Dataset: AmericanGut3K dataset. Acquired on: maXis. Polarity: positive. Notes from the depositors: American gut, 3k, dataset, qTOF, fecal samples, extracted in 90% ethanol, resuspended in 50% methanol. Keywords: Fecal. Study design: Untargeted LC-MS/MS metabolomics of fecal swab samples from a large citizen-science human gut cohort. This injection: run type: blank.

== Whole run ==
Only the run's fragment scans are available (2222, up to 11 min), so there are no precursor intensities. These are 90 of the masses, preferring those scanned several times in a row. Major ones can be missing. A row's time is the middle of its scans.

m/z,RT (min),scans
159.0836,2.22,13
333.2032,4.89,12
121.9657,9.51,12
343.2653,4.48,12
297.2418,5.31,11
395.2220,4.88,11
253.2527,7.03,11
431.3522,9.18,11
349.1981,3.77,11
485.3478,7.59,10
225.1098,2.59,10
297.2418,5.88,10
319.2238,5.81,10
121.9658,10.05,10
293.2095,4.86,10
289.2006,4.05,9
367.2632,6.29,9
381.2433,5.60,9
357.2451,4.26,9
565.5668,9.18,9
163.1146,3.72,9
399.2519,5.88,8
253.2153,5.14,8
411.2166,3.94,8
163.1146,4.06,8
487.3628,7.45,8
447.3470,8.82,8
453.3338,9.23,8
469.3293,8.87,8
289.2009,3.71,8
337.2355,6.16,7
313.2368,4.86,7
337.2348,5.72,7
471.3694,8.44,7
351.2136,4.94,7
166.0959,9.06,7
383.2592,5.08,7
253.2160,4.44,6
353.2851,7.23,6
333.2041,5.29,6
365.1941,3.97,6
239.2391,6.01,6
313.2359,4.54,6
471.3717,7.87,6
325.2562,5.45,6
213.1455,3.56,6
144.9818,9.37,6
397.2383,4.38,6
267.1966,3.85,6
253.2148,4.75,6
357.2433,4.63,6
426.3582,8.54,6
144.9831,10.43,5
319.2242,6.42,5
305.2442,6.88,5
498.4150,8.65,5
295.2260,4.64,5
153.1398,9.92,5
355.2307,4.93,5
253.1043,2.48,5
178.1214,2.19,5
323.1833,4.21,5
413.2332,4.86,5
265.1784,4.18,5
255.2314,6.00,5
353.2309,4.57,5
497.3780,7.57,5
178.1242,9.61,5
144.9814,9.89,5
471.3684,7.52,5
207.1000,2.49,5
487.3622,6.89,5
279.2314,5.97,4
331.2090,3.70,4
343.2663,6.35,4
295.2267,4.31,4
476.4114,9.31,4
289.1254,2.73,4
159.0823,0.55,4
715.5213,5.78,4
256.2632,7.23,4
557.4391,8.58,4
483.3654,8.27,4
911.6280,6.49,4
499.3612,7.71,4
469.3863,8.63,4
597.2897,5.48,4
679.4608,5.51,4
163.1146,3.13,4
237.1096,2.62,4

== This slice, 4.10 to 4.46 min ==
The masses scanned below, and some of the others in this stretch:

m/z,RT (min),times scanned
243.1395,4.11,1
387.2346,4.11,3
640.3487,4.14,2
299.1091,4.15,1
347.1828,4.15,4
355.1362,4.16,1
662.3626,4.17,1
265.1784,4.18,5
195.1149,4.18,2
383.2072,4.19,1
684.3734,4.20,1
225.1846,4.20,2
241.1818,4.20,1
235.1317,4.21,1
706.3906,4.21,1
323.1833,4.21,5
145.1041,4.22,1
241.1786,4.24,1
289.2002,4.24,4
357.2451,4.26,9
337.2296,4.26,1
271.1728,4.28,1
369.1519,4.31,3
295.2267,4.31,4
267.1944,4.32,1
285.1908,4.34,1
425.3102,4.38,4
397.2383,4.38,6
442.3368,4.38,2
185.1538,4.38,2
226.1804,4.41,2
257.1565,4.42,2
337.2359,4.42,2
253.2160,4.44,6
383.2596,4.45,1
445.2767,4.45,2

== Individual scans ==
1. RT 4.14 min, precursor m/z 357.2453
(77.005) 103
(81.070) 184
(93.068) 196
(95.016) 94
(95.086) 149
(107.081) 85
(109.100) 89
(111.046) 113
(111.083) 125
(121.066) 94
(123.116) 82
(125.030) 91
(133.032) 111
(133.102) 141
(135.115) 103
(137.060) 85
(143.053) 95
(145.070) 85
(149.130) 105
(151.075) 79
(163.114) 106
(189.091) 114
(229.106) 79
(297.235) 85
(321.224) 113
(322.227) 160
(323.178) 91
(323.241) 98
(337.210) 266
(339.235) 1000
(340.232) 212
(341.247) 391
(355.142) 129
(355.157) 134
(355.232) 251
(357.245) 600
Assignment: Mass differences fit H2O to 339.235, 2 H2O to 321.224. Low-mass fragments fit 133.102 C10H13+, 123.116 C9H15+, 109.100 C8H13+, 107.081 C3H11N2O2+, 95.086 C7H11+, 81.070 C6H9+.

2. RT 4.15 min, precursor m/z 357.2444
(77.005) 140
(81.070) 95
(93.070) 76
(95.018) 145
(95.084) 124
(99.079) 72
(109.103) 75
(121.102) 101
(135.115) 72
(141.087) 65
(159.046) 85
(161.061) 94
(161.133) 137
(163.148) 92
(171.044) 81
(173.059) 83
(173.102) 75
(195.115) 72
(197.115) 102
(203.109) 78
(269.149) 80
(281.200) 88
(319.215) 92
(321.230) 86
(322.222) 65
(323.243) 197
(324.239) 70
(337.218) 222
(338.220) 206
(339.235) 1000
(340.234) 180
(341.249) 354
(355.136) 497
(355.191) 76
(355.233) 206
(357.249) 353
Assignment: Best ion formula, uncertain: C23H33O3+. A better scan would help confirm this.

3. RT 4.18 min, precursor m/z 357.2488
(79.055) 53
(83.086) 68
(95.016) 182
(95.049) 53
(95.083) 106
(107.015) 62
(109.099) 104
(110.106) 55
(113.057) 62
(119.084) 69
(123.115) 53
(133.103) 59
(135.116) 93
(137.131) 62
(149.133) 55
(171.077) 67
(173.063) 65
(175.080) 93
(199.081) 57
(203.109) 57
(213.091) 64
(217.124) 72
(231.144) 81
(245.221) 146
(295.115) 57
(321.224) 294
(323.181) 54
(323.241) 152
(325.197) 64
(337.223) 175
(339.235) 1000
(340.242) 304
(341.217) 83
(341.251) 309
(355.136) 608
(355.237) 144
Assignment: Low-mass fragments fit 135.116 C10H15+, 95.049 C6H7O+, 83.086 C6H11+, 79.055 C6H7+.

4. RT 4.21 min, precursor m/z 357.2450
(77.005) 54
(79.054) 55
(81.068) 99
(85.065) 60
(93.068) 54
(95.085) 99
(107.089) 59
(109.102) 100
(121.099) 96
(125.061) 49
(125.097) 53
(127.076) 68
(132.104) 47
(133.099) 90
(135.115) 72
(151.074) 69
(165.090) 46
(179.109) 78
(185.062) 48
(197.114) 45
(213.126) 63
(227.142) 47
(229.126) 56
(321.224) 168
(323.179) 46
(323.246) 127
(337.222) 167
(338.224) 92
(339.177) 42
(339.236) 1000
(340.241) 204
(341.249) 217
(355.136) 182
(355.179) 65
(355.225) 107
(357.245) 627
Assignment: Ranked ion formulas (unconfirmed): C20H37O3S+ 0.25. Mass differences fit 2 H2O to 321.224. Low-mass fragments fit 127.076 C7H11O2+, 125.097 C8H13O+, 109.102 C8H13+, 95.085 C7H11+, 85.065 C5H9O+, 79.054 C6H7+.

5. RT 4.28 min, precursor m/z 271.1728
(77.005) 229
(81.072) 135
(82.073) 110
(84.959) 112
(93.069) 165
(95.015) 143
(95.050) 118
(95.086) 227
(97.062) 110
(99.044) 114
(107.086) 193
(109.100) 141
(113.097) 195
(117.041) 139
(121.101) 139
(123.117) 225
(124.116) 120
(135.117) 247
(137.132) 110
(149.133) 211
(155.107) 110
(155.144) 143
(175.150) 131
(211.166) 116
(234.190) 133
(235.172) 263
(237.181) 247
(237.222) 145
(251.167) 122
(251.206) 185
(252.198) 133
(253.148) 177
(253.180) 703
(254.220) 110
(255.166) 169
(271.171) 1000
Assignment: Mass differences fit HF to 251.167. Low-mass fragments fit 155.144 C10H19O+, 137.132 C10H17+, 135.117 C10H15+, 123.117 C9H15+, 121.101 C9H13+, 107.086 C8H11+, 95.086 C7H11+, 95.050 C6H7O+.

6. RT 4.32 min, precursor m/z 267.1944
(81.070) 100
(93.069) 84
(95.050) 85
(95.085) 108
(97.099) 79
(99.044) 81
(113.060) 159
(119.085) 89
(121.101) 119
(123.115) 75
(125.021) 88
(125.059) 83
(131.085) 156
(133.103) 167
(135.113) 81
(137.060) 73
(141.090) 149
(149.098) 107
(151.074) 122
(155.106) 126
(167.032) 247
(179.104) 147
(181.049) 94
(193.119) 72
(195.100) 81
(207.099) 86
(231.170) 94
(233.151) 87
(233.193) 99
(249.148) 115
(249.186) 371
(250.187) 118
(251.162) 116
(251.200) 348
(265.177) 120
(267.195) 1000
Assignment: Best ion formula, uncertain: C16H27O3+.

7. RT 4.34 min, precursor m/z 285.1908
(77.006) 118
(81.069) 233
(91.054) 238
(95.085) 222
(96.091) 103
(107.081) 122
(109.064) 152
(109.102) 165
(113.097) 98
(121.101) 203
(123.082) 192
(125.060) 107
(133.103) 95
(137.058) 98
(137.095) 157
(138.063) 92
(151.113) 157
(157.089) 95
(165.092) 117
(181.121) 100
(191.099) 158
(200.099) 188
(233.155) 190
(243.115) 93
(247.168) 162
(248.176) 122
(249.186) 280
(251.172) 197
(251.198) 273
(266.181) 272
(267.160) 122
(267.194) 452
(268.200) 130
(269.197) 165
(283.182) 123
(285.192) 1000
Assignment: Low-mass fragments fit 125.060 C7H9O2+, 109.102 C8H13+, 107.081 C3H11N2O2+, 81.069 C6H9+.

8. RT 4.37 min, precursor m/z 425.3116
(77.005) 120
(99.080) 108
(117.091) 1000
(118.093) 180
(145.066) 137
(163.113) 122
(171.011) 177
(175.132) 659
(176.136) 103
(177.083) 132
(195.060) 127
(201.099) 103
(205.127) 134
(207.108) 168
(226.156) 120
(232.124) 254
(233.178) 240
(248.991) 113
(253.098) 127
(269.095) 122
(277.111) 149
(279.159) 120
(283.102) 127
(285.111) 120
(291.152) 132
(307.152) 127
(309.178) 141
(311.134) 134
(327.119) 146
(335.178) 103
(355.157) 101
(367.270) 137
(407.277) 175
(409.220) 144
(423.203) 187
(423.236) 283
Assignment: Tentatively PPG (7), CC(O)COC(C)COC(C)COC(C)COC(C)COC(C)COC(C)CO (C21H44O8, [M+H]+).

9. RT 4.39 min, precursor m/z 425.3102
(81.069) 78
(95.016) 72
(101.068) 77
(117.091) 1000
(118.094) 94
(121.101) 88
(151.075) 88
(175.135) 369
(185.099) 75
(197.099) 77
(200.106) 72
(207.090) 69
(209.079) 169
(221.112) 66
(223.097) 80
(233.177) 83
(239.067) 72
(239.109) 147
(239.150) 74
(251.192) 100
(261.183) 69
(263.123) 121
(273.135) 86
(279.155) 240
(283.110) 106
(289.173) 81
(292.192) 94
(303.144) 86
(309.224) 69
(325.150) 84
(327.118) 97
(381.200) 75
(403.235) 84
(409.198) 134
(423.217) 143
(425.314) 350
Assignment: Tentatively PPG (7), CC(O)COC(C)COC(C)COC(C)COC(C)COC(C)COC(C)CO (C21H44O8, [M+H]+).

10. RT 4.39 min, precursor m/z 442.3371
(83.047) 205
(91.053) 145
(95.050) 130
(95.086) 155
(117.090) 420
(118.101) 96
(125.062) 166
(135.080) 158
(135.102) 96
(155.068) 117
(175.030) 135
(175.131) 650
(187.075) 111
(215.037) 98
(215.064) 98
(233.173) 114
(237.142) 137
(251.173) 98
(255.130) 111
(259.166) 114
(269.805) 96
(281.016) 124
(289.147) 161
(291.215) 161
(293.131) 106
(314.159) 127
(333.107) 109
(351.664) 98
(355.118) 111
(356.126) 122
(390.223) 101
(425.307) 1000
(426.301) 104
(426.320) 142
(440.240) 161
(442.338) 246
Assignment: Comes out with scan 8, and the two masses fit one molecule, C21H44O8, as [M+H]+ there and [M+NH4]+ here. The ion is then C21H48NO8+.

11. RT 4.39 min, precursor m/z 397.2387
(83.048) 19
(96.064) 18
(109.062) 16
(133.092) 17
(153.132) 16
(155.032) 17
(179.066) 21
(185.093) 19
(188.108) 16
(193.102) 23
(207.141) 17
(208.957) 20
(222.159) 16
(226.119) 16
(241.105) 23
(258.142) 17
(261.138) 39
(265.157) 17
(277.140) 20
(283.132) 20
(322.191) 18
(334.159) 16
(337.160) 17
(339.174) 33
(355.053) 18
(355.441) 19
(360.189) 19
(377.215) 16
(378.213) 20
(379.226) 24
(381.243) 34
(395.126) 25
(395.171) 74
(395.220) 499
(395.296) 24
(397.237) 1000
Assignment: Best ion formula, uncertain: C26H29N4+.

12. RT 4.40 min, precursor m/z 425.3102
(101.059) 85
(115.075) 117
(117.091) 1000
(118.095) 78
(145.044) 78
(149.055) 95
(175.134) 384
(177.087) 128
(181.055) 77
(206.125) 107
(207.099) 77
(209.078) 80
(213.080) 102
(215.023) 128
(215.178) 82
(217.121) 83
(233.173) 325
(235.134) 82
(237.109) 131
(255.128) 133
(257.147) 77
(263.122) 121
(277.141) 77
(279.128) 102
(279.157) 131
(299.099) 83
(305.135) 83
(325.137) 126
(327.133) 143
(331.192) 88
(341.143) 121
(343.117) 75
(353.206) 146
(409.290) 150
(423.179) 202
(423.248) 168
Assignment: Tentatively PPG (7), CC(O)COC(C)COC(C)COC(C)COC(C)COC(C)COC(C)CO (C21H44O8, [M+H]+).

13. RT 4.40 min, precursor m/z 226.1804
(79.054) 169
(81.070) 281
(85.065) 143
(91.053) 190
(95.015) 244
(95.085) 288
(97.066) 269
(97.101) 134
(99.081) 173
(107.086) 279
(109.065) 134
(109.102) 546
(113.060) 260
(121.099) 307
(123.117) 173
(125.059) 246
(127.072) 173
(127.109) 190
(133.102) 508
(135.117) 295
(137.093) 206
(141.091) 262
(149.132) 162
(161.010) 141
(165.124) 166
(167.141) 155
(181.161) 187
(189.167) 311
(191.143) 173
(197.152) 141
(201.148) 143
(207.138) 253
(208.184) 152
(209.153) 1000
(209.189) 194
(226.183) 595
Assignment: Ion formula C13H24NO2+; adduct and structure open.
Fragment ions:
209.153 C13H21O2+ (NH3 lost)
197.152 C12H21O2+ (CH3N lost)
191.143 C13H19O+ (H2O + NH3 lost)
149.132 C11H17+ (C2H7NO2 lost)
141.091 C8H13O2+ (C5H11N lost)
135.117 C10H15+ (C3H9NO2 lost)
125.059 C7H9O2+
123.117 C9H15+
113.060 C6H9O2+
109.065 C7H9O+
107.086 C8H11+
99.081 C6H11O+
97.101 C7H13+
95.085 C7H11+
91.053 C7H7+
85.065 C5H9O+
81.070 C6H9+
79.054 C6H7+

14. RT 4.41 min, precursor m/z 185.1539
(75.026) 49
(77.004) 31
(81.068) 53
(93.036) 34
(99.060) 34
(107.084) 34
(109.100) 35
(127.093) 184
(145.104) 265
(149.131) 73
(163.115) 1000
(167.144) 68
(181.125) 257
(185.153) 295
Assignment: Ion C11H21O2+, likely [M+H]+ of C11H20O2; structure open. Some main peaks are unassigned, so the spectrum may be mixed.

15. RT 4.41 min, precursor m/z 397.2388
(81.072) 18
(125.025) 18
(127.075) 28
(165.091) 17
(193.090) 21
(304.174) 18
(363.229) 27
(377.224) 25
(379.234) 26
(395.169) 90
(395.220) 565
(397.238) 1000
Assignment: Best ion formula, uncertain: C26H29N4+.

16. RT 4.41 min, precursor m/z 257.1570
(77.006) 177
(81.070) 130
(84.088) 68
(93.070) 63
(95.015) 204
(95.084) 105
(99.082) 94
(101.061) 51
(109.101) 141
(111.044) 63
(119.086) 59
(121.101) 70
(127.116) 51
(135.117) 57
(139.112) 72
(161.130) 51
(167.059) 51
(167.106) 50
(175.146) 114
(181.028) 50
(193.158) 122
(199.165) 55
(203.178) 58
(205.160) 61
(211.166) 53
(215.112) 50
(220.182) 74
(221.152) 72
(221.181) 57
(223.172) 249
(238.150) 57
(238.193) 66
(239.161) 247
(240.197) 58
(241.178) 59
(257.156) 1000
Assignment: Mass differences fit HCl to 221.181. Low-mass fragments fit 139.112 C9H15O+, 135.117 C10H15+, 121.101 C9H13+, 111.044 C6H7O2+, 109.101 C8H13+, 93.070 C7H9+, 81.070 C6H9+.

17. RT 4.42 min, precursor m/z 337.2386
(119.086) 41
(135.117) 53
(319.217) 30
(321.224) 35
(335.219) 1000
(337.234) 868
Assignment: Best ion formula, uncertain: C20H33O4+. A better scan would help confirm this.

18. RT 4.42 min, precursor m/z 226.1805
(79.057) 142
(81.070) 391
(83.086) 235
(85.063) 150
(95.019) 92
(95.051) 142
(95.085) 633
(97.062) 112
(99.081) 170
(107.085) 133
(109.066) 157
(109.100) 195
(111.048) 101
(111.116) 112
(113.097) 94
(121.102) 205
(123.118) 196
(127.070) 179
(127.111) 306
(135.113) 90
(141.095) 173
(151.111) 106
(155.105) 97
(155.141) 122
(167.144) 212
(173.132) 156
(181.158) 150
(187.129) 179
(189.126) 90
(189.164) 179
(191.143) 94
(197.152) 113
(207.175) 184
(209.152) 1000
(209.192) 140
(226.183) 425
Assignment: Ion formula C13H24NO2+; adduct and structure open.
Fragment ions:
209.152 C13H21O2+ (NH3 lost)
197.152 C12H21O2+ (CH3N lost)
191.143 C13H19O+ (H2O + NH3 lost)
181.158 C12H21O+ (CH3NO lost)
173.132 C13H17+ (2 H2O + NH3 lost)
155.105 C9H15O2+ (C4H9N lost)
151.111 C10H15O+ (C3H9NO lost)
127.111 C8H15O+ (C5H9NO lost)
121.102 C9H13+
113.097 C7H13O+
111.116 C8H15+
109.100 C8H13+
107.085 C8H11+
99.081 C6H11O+
95.085 C7H11+
83.086 C6H11+
81.070 C6H9+

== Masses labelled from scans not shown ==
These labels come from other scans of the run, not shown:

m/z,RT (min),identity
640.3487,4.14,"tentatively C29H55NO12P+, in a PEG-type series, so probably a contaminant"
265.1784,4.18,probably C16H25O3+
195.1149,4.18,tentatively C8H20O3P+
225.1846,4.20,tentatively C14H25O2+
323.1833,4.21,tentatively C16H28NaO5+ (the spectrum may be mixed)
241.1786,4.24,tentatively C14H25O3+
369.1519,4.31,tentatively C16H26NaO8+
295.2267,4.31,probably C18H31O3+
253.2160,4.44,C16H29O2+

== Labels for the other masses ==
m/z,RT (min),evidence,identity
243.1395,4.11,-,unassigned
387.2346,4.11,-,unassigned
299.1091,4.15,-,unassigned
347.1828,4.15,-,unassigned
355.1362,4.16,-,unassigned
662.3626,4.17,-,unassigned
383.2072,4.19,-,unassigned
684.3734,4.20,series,"likely an ethoxylated polymer, one of a series 44.026 Da apart in neutral mass"
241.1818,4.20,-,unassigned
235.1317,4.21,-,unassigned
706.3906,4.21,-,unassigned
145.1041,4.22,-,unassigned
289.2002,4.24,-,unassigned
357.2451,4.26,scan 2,tentatively C23H33O3+
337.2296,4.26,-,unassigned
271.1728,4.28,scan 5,unassigned
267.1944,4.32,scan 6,tentatively C16H27O3+
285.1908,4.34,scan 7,unassigned
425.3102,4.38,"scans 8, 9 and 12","tentatively PPG (7), C21H44O8 [M+H]+, usually a lab contaminant"
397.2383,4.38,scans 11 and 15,tentatively C26H29N4+
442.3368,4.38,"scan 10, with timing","probably [M+NH4]+ of the molecule that gives 425.3102 (tentatively PPG (7)), usually a lab contaminant"
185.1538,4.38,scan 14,probably C11H20O2 [M+H]+ (the spectrum may be mixed)
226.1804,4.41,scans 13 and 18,C13H24NO2+
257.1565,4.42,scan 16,unassigned
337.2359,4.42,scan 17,tentatively C20H33O4+
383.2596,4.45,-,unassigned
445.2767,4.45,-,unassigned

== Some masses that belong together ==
- At 4.38 min, 2 masses probably come from one molecule, tentatively PPG (7) (C21H44O8), usually a lab contaminant: 425.3102 [M+H]+ and 442.3368 [M+NH4]+.